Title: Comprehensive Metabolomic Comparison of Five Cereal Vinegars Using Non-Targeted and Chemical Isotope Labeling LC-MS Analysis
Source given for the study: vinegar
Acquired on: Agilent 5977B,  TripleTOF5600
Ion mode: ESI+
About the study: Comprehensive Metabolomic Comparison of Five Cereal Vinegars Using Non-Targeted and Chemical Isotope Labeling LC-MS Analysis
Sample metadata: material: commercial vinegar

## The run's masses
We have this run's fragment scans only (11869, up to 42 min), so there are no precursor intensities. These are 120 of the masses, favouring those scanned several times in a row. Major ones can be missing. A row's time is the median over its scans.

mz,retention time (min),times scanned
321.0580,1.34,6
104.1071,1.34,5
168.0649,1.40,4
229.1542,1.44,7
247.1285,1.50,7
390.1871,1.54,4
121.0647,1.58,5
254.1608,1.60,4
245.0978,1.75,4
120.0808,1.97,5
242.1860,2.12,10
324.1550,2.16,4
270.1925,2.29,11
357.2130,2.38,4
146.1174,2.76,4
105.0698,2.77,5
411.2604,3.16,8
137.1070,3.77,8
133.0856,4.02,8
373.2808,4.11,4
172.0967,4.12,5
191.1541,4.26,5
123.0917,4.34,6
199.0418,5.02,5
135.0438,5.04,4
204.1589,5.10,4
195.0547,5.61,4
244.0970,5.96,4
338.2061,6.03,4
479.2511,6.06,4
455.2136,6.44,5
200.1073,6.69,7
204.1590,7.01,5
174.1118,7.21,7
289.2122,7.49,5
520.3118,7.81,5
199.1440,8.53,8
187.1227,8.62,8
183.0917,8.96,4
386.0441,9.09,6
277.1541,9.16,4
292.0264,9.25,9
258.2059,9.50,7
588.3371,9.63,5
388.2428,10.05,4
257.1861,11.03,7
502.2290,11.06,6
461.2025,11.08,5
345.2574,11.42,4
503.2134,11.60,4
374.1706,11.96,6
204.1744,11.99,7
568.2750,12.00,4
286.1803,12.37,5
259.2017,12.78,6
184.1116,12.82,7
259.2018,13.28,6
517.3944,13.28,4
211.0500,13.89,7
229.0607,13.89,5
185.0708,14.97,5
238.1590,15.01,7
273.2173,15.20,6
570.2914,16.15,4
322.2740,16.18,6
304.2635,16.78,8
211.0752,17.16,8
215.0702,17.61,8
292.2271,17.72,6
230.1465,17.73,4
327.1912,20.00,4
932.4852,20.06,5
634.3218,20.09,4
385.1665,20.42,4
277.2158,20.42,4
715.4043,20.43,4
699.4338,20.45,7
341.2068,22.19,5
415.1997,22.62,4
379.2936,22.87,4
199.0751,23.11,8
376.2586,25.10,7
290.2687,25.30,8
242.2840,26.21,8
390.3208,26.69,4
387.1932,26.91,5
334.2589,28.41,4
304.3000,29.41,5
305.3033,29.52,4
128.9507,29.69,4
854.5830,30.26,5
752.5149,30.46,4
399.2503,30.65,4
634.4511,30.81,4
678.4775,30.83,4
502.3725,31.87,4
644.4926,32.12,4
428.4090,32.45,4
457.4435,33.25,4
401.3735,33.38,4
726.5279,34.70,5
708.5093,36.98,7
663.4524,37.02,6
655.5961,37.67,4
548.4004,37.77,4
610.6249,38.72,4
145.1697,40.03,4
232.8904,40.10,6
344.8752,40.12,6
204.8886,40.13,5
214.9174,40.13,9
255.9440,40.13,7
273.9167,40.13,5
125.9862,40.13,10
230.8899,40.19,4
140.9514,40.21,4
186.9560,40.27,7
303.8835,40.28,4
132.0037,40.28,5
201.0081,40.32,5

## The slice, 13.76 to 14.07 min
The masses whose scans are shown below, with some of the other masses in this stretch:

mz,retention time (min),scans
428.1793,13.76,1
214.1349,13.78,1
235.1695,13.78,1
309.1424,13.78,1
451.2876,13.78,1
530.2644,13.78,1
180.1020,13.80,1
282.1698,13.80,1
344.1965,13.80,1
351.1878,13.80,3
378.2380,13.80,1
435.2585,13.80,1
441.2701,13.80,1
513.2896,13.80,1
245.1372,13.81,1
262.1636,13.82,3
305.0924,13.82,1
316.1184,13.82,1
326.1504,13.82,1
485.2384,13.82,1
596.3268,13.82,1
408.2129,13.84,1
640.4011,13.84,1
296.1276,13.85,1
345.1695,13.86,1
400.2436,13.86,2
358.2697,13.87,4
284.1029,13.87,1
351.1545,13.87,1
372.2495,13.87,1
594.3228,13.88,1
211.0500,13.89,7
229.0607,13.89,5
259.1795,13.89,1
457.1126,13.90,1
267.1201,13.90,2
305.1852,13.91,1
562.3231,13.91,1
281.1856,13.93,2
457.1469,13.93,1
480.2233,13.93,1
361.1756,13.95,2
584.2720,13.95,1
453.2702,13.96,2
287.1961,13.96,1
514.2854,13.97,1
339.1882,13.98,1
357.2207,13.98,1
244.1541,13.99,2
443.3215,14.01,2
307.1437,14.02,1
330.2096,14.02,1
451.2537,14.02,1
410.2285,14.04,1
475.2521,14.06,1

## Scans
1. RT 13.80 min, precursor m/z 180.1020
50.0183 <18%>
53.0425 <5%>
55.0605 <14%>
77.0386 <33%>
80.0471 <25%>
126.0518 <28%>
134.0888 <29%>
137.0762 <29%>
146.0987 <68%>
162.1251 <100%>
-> Tentative composition C10H14NO2+. Much of the strong signal is not assigned to this ion.

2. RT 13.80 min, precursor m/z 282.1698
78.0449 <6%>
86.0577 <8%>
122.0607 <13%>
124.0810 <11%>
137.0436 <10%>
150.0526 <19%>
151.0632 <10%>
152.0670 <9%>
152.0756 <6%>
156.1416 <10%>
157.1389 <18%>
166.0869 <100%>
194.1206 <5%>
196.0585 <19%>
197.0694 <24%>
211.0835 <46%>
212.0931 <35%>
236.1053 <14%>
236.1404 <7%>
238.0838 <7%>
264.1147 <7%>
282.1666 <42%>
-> Likely formula C15H23NO4 ([M+H]+, ion C15H24NO4+).
Ranked candidates for C15H23NO4 [M+H]+: ethyl 4-[bis(2-hydroxypropyl)amino]benzoate, CCOC(=O)c1ccc(N(CC(C)O)CC(C)O)cc1: 0.23; 3-[2,5-dimethoxy-N-(2-methylpropyl)anilino]propanoic acid, COc1ccc(OC)c(N(CCC(=O)O)CC(C)C)c1: 0.04; something else: 0.73
Peaks: 122.0607 C7H8NO+ loss of C8H16O3; 166.0869 C9H12NO2+ loss of C6H12O2; 212.0931 C10H14NO4+ loss of C5H10

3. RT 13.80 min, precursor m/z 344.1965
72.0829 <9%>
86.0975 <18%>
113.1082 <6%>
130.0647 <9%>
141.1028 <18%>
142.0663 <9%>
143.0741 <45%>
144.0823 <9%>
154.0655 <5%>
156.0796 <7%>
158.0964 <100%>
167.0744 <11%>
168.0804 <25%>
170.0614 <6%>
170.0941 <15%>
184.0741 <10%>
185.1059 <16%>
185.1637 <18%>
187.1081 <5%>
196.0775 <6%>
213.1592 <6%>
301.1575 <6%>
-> Likely formula C19H25N3O3 ([M+H]+, ion C19H26N3O3+).
Ranked candidates for C19H25N3O3 [M+H]+: CC(C)CC(NC(=O)C1Cc2c([nH]c3ccccc23)C(C)N1)C(=O)O (in silico): 0.08; CCC(C)C(NC(=O)C1Cc2c([nH]c3ccccc23)C(C)N1)C(=O)O (in silico): 0.05; something else: 0.87
Peaks: 86.0975 C5H12N+; 113.1082 C6H13N2+; 130.0647 C9H8N+; 141.1028 C7H13N2O+; 142.0663 C10H8N+; 154.0655 C11H8N+ loss of C8H18N2O3; 158.0964 C11H12N+ loss of C8H14N2O3; 168.0804 C12H10N+ loss of C7H16N2O3; 170.0614 C11H8NO+ loss of C8H18N2O2; 185.1637 C10H21N2O+ loss of C9H5NO2; 213.1592 C11H21N2O2+ loss of C8H5NO

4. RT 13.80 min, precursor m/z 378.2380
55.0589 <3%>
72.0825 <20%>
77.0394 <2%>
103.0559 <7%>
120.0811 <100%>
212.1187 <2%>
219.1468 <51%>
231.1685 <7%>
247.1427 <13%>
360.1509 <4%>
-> [M+H]+ of C20H31N3O4; a weak lead is Phe-Leu-Val, CC(C)CC(NC(=O)C(N)Cc1ccccc1)C(=O)NC(C(=O)O)C(C)C or something close to it. Likely class: Polypeptides.
Peaks: 120.0811 C8H10N+; 247.1427 C14H19N2O2+ loss of C6H13NO2

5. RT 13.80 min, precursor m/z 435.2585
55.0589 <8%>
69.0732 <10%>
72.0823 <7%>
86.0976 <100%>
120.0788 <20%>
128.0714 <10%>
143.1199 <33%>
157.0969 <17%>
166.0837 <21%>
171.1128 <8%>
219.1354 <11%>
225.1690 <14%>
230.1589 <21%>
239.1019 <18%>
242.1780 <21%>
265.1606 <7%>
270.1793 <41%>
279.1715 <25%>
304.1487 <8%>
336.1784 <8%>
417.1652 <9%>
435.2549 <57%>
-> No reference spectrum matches. No confident formula. By mass alone: 128.0714 C6H10NO2+, 86.0976 C5H12N+. Often a marker: 86.0976 (leucine or isoleucine immonium); isomers are possible.

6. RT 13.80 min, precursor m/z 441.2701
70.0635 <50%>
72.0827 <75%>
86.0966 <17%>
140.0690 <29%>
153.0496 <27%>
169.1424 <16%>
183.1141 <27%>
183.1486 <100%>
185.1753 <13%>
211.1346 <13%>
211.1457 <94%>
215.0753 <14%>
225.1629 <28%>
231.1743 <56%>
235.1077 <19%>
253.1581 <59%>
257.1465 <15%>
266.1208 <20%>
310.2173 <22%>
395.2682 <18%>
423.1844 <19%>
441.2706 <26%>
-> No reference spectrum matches. No confident formula. Mass differences fit CH2O2 to 395.2682. By mass alone: 86.0966 C5H12N+. Often a marker: 86.0966 (leucine or isoleucine immonium); isomers are possible.

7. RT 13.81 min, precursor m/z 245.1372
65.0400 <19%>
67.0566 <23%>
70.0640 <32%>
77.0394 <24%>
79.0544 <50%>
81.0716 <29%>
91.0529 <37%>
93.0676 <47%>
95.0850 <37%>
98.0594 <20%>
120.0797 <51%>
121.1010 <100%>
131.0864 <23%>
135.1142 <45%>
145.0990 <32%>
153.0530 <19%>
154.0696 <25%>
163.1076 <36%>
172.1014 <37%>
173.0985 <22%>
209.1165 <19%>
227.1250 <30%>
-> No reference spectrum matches. No confident formula. Mass differences fit 2 H2O to 209.1165. By mass alone: 131.0864 C10H11+, 121.1010 C9H13+, 79.0544 C6H7+, 77.0394 C6H5+, 70.0640 C4H8N+. Often a marker: 70.0640 (proline immonium); isomers are possible.

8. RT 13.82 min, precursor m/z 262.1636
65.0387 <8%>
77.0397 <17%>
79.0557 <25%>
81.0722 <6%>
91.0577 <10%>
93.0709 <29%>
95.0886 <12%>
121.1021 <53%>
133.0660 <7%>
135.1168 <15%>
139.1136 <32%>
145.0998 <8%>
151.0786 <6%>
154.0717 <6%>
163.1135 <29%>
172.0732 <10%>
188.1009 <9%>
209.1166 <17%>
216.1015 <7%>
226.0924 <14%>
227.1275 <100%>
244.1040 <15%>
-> Likely formula C12H20O5 ([M+NH4]+, ion C12H24NO5+).
Peaks: 65.0387 C5H5+; 77.0397 C6H5+; 93.0709 C7H9+; 121.1021 C9H13+; 133.0660 C9H9O+; 135.1168 C10H15+; 154.0717 C4H12NO5+ loss of C8H12; 209.1166 C12H17O3+ loss of 2 H2O + NH3; 227.1275 C12H19O4+ loss of H2O + NH3

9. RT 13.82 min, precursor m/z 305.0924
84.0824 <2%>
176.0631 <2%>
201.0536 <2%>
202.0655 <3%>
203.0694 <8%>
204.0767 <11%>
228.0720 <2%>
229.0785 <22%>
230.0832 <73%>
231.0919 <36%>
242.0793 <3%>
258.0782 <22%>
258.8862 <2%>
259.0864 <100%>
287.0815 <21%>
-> Likely formula C18H12N2O3 ([M+H]+, ion C18H13N2O3+).
Peaks: 231.0919 C16H11N2+ loss of C2H2O3; 259.0864 C17H11N2O+ loss of CH2O2; 287.0815 C18H11N2O2+ loss of H2O

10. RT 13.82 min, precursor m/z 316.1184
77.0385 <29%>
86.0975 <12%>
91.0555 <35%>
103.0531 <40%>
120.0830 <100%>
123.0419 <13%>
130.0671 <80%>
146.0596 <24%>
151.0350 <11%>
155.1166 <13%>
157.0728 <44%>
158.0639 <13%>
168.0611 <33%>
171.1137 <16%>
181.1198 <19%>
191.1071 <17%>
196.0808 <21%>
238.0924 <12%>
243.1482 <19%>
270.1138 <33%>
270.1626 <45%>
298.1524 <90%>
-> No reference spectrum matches. No confident formula. Mass differences fit CH2O2 to 270.1138. By mass alone: 91.0555 C7H7+, 86.0975 C5H12N+, 77.0385 C6H5+. Often a marker: 91.0555 (benzyl or tropylium); isomers are possible.

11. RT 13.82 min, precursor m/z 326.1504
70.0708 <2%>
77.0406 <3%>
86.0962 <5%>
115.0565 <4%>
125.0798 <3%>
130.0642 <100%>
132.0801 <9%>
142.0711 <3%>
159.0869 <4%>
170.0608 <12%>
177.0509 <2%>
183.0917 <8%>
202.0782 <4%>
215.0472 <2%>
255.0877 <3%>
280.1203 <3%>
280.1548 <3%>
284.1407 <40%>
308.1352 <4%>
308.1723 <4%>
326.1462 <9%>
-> Likely formula C18H19N3O3 ([M+H]+, ion C18H20N3O3+).
Peaks: 86.0962 C5H12N+; 130.0642 C9H8N+ loss of C9H12N2O3; 132.0801 C9H10N+ loss of C9H10N2O3; 170.0608 C11H8NO+ loss of C7H12N2O2; 183.0917 C12H11N2+ loss of C6H9NO3; 284.1407 C16H18N3O2+ loss of C2H2O

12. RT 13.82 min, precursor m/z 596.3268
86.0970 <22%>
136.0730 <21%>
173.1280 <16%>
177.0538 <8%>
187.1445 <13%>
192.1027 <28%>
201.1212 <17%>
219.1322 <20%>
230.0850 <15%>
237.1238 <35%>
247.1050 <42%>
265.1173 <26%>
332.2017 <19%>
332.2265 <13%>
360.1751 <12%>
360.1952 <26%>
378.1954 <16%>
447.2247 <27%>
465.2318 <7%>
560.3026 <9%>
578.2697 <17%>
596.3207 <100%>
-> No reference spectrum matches. No confident formula. By mass alone: 86.0970 C5H12N+. Often a marker: 86.0970 (leucine or isoleucine immonium); isomers are possible.

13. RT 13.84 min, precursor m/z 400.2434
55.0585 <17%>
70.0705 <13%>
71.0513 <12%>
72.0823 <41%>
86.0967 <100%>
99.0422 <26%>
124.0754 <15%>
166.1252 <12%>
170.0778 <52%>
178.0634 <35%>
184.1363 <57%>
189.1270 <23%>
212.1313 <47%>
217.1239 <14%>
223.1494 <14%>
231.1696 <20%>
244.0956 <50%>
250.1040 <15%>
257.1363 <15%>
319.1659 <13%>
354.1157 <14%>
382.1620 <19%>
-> Tentative composition C19H34N3O6+.
Ranked candidates for C19H33N3O6 [M+H]+: C=CCC(O)C(=O)NC(CC(C)C)C(=O)NC(CC(C)C)C(=O)NCC(=O)O: 0.11; something else: 0.89
Peaks: 86.0967 C5H12N+; 124.0754 C7H10NO+; 170.0778 C3H12N3O5+; 189.1270 C13H17O+; 217.1239 C14H17O2+; 223.1494 C17H19+; 231.1696 C11H23N2O3+ loss of C8H11NO3; 250.1040 C8H16N3O6+ loss of C11H18; 319.1659 C17H23N2O4+

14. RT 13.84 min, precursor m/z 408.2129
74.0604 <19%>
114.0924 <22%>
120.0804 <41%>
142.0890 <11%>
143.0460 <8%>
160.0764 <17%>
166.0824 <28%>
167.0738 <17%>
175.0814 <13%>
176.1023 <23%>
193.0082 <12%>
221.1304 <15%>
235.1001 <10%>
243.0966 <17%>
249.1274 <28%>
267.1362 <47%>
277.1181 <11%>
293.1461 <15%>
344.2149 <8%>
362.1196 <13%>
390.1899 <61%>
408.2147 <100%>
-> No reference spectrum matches. No confident formula. By mass alone: 114.0924 C6H12NO+, 74.0604 C3H8NO+.

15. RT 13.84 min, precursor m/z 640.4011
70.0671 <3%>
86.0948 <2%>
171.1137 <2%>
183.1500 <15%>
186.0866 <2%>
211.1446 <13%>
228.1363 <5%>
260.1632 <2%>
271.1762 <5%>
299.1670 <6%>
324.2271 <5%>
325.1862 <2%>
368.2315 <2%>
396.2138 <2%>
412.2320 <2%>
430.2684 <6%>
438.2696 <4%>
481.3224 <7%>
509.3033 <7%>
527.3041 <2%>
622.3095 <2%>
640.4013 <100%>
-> Likely formula C30H53N7O8 ([M+H]+, ion C30H54N7O8+).
Peaks: 171.1137 C8H15N2O2+; 183.1500 C10H19N2O+; 186.0866 C7H12N3O3+; 211.1446 C11H19N2O2+; 271.1762 C12H23N4O3+; 299.1670 C8H23N6O6+; 324.2271 C17H30N3O3+; 368.2315 C17H30N5O4+; 396.2138 C19H30N3O6+; 481.3224 C21H45N4O8+ loss of C9H9N3; 527.3041 C25H43N4O8+ loss of C5H11N3; 640.4013 C30H54N7O8+ (precursor)

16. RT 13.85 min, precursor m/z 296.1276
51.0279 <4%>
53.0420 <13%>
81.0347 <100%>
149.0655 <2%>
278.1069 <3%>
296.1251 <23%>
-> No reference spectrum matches. Tentative formulas, best first: C18H18NO3+ 0.61. If right, neutral C18H17NO3, [M+H]+. By mass alone: 81.0347 C5H5O+.

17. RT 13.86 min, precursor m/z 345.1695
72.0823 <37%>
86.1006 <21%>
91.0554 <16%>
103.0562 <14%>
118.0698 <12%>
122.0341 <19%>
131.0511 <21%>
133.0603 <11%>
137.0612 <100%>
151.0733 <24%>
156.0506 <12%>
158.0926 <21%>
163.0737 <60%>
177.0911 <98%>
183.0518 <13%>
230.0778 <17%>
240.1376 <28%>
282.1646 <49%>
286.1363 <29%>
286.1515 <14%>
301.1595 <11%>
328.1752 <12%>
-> The ion is C20H25O5+. Much of the strong signal is not assigned to this ion.

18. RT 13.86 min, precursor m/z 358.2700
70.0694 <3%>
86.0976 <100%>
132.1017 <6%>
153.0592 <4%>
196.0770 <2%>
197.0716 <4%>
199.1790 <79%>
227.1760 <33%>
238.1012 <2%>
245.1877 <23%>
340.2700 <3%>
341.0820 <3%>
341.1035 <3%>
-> Likely formula C18H35N3O4 ([M+H]+, ion C18H36N3O4+).
Ranked candidates for C18H35N3O4 [M+H]+: Leu-leu-leu, CC(C)CC(N)C(=O)NC(CC(C)C)C(=O)NC(CC(C)C)C(=O)O: 0.15; Ile-Ile-Ile, CCC(C)C(N)C(=O)NC(C(=O)NC(C(=O)O)C(C)CC)C(C)CC: 0.04; something else: 0.81
Peaks: 86.0976 C5H12N+; 132.1017 C6H14NO2+; 199.1790 C11H23N2O+ loss of C7H13NO3; 227.1760 C12H23N2O2+ loss of C6H13NO2; 245.1877 C12H25N2O3+ loss of C6H11NO

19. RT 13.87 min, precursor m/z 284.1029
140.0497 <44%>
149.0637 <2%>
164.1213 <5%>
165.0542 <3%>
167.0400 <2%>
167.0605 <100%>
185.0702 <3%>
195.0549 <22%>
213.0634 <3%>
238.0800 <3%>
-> Likely formula C15H13N3O3 ([M+H]+, ion C15H14N3O3+).
Ranked candidates for C15H13N3O3 [M+H]+: 2-(9H-pyrido[3,4-b]indole-3-carbonylamino)propanoic acid, CC(NC(=O)c1cc2c(cn1)[nH]c1ccccc12)C(=O)O: 0.48; something else: 0.52
Peaks: 140.0497 C10H6N+ loss of C5H8N2O3; 167.0605 C11H7N2+ loss of C4H7NO3; 195.0549 C12H7N2O+ loss of C3H7NO2

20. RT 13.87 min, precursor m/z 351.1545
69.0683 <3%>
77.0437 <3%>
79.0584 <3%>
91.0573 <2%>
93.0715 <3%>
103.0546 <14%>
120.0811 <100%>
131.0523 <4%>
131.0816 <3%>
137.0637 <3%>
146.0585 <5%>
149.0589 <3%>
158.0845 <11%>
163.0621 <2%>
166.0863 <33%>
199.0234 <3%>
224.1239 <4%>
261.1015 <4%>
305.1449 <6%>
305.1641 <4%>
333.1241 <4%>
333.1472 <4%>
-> Tentative composition C17H23N2O6+. Likely class: Carboxylic acids and derivatives.
Peaks: 103.0546 C8H7+; 120.0811 C8H10N+; 166.0863 C9H12NO2+ loss of C8H11NO4; 333.1472 C17H21N2O5+ loss of H2O

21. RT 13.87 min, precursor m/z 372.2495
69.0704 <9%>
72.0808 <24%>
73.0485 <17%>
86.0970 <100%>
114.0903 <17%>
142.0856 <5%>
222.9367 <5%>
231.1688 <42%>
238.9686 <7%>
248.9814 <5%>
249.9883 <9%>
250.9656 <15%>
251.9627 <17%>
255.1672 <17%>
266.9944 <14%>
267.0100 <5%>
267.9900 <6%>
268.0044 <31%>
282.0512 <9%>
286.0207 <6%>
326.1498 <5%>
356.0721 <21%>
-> Tentative composition C18H34N3O5+.
Peaks: 69.0704 C5H9+; 72.0808 C4H10N+; 86.0970 C5H12N+; 114.0903 C6H12NO+; 142.0856 C7H12NO2+; 231.1688 C11H23N2O3+ loss of C7H11NO2

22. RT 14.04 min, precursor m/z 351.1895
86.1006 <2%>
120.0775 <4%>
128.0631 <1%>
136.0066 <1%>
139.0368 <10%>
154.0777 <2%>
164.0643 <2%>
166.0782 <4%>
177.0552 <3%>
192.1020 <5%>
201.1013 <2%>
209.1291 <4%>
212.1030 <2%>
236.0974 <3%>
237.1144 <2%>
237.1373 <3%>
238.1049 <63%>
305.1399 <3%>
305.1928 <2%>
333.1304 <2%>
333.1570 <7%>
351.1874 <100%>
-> Likely formula C16H28N2O5 ([M+Na]+, ion C16H28N2NaO5+). Likely class: Carboxylic acids and derivatives. Another ion of the same compound would help confirm this.
Peaks: 120.0775 C6H11NNa+; 139.0368 C5H8NaO3+; 177.0552 C10H9O3+; 192.1020 C11H14NO2+; 238.1049 C10H17NNaO4+ loss of C6H11NO; 351.1874 C16H28N2NaO5+ (precursor)

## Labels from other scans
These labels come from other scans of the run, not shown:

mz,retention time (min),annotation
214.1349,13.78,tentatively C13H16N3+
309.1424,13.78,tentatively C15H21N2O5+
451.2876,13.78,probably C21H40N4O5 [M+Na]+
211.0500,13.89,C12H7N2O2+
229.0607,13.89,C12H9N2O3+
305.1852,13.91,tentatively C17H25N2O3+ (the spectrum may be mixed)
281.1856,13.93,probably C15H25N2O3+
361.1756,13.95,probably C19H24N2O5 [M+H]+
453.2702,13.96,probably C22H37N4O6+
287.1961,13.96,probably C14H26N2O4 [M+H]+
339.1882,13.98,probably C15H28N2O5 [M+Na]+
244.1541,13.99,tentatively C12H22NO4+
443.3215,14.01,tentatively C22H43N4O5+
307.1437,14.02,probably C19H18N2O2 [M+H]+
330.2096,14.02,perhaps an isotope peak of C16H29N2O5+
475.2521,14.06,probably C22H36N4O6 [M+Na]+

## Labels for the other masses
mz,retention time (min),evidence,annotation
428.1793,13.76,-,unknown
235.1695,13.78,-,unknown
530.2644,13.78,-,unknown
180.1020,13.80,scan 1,tentatively C10H14NO2+ (the spectrum may be mixed)
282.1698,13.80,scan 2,probably C15H23NO4 [M+H]+
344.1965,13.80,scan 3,probably C19H25N3O3 [M+H]+
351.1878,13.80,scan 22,probably C16H28N2O5 [M+Na]+
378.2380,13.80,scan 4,"tentatively Phe-Leu-Val or an isomer, C20H31N3O4 [M+H]+"
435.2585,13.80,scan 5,unknown
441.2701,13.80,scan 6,unknown
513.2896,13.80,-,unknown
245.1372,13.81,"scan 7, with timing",probably [M+H]+ of the molecule that gives 262.1636 (C12H20O5)
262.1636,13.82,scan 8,probably C12H20O5 [M+NH4]+
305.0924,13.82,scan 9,probably C18H12N2O3 [M+H]+
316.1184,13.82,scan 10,unknown
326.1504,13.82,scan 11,probably C18H19N3O3 [M+H]+
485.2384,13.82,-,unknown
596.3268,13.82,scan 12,unknown
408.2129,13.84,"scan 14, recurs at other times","unknown (perhaps background, or a peak's tail)"
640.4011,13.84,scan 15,probably C30H53N7O8 [M+H]+
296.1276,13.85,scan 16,unknown
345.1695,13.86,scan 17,probably C20H25O5+ (the spectrum may be mixed)
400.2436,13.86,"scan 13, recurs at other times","tentatively C19H34N3O6+ (perhaps background, or a peak's tail)"
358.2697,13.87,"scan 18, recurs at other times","probably C18H35N3O4 [M+H]+ (perhaps background, or a peak's tail)"
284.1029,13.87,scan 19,probably C15H13N3O3 [M+H]+
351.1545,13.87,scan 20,tentatively C17H23N2O6+
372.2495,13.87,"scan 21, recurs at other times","tentatively C18H34N3O5+ (perhaps background, or a peak's tail)"
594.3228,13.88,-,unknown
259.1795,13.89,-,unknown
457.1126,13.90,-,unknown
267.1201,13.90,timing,probably [M+Na]+ of the molecule that gives 262.1636 (C12H20O5)
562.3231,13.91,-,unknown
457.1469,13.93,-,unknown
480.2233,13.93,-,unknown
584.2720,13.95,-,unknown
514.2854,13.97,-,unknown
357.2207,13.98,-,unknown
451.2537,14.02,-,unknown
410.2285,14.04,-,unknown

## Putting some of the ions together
- At 13.82 min, 3 masses probably come from one molecule, C12H20O5: 262.1636 [M+NH4]+, 245.1372 [M+H]+ and 267.1201 [M+Na]+.